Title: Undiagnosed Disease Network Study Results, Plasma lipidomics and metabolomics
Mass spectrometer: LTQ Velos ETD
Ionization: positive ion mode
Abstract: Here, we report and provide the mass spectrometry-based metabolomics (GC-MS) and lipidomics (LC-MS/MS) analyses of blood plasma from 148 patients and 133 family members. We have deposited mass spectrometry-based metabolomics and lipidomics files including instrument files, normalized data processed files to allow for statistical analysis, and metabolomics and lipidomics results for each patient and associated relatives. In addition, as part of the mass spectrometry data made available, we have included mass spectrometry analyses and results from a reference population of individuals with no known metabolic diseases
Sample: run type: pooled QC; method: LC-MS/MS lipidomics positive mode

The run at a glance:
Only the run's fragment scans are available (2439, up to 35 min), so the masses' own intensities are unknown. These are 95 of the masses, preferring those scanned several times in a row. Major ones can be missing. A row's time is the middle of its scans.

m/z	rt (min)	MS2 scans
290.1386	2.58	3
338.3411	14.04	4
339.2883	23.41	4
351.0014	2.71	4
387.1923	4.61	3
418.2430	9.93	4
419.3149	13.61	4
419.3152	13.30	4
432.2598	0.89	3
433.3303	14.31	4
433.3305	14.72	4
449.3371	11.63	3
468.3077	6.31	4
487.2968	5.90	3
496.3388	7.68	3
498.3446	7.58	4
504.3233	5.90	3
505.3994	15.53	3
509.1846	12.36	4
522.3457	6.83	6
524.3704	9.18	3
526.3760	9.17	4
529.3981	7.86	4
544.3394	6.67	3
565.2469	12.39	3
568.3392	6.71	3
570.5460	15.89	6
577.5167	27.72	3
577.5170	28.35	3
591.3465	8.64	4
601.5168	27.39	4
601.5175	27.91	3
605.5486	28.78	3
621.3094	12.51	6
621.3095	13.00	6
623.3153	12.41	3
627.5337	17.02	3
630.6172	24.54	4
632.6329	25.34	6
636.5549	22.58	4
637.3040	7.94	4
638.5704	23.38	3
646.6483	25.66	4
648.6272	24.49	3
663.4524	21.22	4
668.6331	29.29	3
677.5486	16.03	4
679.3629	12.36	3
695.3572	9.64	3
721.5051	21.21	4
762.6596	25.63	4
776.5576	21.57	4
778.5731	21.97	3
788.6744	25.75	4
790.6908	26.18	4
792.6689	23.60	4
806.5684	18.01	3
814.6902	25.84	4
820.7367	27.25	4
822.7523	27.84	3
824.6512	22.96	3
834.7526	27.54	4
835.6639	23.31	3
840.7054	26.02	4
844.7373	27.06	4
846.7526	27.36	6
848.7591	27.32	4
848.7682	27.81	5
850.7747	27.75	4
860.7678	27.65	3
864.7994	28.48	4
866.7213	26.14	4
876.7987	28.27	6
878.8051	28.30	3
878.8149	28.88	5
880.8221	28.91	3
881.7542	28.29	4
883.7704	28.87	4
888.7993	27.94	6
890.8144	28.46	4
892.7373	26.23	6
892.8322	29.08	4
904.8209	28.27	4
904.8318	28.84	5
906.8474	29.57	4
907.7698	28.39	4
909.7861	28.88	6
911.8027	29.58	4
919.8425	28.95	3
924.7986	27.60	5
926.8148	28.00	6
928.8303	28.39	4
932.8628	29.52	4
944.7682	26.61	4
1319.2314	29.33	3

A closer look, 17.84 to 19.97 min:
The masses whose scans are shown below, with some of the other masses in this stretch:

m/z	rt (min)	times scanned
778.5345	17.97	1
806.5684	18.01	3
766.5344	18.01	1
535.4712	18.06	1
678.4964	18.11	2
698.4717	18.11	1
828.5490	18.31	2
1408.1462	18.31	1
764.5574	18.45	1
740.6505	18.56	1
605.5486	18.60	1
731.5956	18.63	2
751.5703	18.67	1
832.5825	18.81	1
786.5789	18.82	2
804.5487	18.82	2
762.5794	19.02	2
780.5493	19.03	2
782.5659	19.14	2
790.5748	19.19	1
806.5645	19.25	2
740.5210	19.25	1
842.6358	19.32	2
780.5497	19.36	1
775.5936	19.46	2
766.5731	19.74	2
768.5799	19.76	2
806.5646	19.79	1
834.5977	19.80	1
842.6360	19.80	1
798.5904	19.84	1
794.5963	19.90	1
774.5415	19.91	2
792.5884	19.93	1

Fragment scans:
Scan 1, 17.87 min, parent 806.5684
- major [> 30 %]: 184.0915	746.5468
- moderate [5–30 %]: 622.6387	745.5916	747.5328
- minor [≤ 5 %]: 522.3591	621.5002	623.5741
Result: Tentative composition C46H81NO8P+. A better scan would help confirm this. Some main peaks are unassigned, so the spectrum may be mixed.

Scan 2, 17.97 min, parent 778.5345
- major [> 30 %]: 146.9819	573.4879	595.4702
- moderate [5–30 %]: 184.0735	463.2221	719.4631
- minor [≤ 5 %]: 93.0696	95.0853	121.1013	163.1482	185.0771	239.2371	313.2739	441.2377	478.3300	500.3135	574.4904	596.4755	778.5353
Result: Tentative composition C42H78NNaO8P+. Class: Glycerophospholipids.
Peak assignments: 146.9819 = C2H5NaO4P+; 313.2739 = C19H37O3+; 463.2221 = C23H37NaO6P+; 573.4879 = C37H65O4+; 719.4631 = C39H69NaO8P+ (loss of C3H9N); 778.5353 = C42H78NNaO8P+ precursor

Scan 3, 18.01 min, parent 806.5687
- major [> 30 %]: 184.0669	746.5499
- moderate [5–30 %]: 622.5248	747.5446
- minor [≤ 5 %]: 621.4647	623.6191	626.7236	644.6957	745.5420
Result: Tentative composition C46H81NO8P+. Some main peaks are unassigned, so the spectrum may be mixed.

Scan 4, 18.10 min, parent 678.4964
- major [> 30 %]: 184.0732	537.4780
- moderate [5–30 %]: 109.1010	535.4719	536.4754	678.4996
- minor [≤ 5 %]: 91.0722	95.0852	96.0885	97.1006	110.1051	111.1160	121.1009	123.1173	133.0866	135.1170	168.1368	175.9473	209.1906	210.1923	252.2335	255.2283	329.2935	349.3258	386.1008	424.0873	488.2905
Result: Tentative composition C36H71NO8P+. The selected precursor is its M+2 isotope peak.

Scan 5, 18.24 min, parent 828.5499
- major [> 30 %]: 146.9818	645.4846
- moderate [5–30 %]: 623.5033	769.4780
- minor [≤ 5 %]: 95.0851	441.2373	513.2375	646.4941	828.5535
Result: C46H80NNaO8P+; most likely C46H80NO8P as [M+Na]+. No structure assigned. Class: Glycerophospholipids.
Peak assignments: 146.9818 = C2H5NaO4P+; 513.2375 = C27H39NaO6P+; 769.4780 = C43H71NaO8P+ (loss of C3H9N); 828.5535 = C46H80NNaO8P+ precursor

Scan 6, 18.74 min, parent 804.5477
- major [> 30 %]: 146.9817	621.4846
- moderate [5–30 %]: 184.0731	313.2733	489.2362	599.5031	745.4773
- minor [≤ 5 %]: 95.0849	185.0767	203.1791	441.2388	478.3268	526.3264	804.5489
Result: C44H80NNaO8P+; most likely C44H80NO8P as [M+Na]+. No structure assigned. Class: Glycerophospholipids.
Peak assignments: 146.9817 = C2H5NaO4P+; 313.2733 = C19H37O3+; 489.2362 = C25H39NaO6P+; 745.4773 = C41H71NaO8P+ (loss of C3H9N); 804.5489 = C44H80NNaO8P+ precursor

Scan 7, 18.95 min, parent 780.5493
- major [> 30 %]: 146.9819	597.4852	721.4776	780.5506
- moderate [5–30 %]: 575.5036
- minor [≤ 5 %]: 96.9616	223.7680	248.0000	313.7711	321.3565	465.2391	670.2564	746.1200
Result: C42H80NNaO8P+; most likely C42H80NO8P as [M+Na]+. No structure assigned. Class: Glycerophospholipids.
Peak assignments: 146.9819 = C2H5NaO4P+; 465.2391 = C23H39NaO6P+; 575.5036 = C37H67O4+; 721.4776 = C39H71NaO8P+ (loss of C3H9N); 780.5506 = C42H80NNaO8P+ precursor

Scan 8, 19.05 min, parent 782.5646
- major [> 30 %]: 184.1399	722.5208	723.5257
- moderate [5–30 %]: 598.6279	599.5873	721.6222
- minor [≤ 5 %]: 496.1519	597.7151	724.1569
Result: Tentative composition C42H82NNaO8P+.

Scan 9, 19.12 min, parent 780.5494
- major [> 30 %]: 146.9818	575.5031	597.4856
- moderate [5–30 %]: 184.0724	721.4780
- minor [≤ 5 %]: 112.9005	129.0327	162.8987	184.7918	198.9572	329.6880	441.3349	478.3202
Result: C42H80NNaO8P+; most likely C42H80NO8P as [M+Na]+. No structure assigned. Class: Glycerophospholipids.
Peak assignments: 146.9818 = C2H5NaO4P+; 721.4780 = C39H71NaO8P+ (loss of C3H9N)

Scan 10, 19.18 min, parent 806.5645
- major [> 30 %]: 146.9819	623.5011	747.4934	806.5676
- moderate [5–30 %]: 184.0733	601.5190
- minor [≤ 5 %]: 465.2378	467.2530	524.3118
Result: Likely the lipid PC 36:3 (C44H82NO8P, [M+Na]+).
Peak assignments: 146.9819 = C2H5NaO4P+; 601.5190 = C39H69O4+; 747.4934 = C41H73NaO8P+ (loss of C3H9N); 806.5676 = C44H82NNaO8P+ precursor

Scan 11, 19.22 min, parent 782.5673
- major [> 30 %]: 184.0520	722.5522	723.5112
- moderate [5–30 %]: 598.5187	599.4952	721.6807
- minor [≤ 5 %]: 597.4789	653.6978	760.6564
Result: Tentative composition C44H81NO8P+. A better scan would help confirm this.

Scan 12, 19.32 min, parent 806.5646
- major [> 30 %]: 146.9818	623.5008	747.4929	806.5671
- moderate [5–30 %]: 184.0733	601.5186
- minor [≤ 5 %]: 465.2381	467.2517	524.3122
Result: Likely the lipid PC 36:3 (C44H82NO8P, [M+Na]+).
Peak assignments: 146.9818 = C2H5NaO4P+; 747.4929 = C41H73NaO8P+ (loss of C3H9N); 806.5671 = C44H82NNaO8P+ precursor

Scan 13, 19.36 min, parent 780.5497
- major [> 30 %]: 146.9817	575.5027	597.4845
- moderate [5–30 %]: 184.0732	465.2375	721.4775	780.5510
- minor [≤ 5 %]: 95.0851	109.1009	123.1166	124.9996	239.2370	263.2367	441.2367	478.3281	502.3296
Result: C42H80NNaO8P+; most likely C42H80NO8P as [M+Na]+. No structure assigned. Class: Glycerophospholipids.
Peak assignments: 146.9817 = C2H5NaO4P+; 465.2375 = C23H39NaO6P+; 721.4775 = C39H71NaO8P+ (loss of C3H9N); 780.5510 = C42H80NNaO8P+ precursor

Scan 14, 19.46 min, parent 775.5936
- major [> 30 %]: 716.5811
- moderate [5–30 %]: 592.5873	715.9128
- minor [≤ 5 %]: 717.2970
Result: Likely the lipid PC 34:2 (C42H80NO8P, [M+NH4]+). A better scan would help confirm this.

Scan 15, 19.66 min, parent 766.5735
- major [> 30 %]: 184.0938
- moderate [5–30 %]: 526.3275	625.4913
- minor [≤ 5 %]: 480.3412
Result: Tentative composition C44H81NO7P+.

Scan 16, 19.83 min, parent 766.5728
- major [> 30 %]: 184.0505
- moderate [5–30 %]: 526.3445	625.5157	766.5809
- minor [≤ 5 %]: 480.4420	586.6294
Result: Tentative composition C44H81NO7P+.

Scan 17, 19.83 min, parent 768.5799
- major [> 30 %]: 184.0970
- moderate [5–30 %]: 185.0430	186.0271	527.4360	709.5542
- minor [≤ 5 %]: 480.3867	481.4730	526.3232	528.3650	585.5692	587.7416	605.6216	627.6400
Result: Tentative composition C44H81NO7P+. The selected precursor is its M+2 isotope peak.

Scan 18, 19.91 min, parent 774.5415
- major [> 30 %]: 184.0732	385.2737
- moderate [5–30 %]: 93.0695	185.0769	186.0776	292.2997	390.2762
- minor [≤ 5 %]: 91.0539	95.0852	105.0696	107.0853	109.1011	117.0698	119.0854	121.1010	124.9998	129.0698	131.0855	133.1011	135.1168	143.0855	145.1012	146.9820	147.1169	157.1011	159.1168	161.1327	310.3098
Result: Composition C45H77NO7P+; not identified further. Class: Glycerophospholipids.
Peak assignments: 91.0539 = C7H7+; 93.0695 = C7H9+; 105.0696 = C8H9+; 119.0854 = C9H11+; 131.0855 = C10H11+; 184.0732 = C5H15NO4P+; 292.2997 = C20H38N+; 385.2737 = C25H37O3+; 390.2762 = C20H41NO4P+

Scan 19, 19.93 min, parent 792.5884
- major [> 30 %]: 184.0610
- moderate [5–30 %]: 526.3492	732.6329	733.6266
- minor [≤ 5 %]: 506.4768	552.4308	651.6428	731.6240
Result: Tentative composition C46H83NO7P+. A better scan would help confirm this.
Peak assignments: 184.0610 = C8H10NO4+

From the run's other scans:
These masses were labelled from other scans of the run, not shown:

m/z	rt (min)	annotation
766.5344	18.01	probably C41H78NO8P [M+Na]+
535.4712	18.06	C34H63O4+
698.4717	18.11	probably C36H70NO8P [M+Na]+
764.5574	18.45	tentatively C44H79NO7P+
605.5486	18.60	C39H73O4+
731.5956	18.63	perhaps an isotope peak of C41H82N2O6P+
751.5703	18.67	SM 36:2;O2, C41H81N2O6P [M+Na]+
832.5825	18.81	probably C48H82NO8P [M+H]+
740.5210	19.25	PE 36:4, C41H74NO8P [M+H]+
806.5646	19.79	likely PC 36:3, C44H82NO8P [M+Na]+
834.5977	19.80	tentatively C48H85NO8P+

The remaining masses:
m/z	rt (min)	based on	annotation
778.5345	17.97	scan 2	tentatively C42H78NNaO8P+
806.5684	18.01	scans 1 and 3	tentatively C46H81NO8P+ (the spectrum may be mixed)
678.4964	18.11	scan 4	perhaps an isotope peak of C36H71NO8P+
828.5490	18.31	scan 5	probably C46H80NO8P [M+Na]+
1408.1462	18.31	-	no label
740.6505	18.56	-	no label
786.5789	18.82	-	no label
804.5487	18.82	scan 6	probably C44H80NO8P [M+Na]+
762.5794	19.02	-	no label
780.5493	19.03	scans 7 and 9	probably C42H80NO8P [M+Na]+
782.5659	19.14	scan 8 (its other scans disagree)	tentatively C42H82NNaO8P+
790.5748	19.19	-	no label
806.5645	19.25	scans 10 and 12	likely PC 36:3, C44H82NO8P [M+Na]+
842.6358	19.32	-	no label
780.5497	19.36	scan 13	probably C42H80NO8P [M+Na]+
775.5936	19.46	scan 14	likely PC 34:2, C42H80NO8P [M+NH4]+
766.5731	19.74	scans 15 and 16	tentatively C44H81NO7P+
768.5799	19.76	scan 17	perhaps an isotope peak of C44H81NO7P+
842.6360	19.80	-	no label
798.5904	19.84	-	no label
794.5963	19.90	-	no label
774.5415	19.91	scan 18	C45H77NO7P+
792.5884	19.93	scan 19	tentatively C46H83NO7P+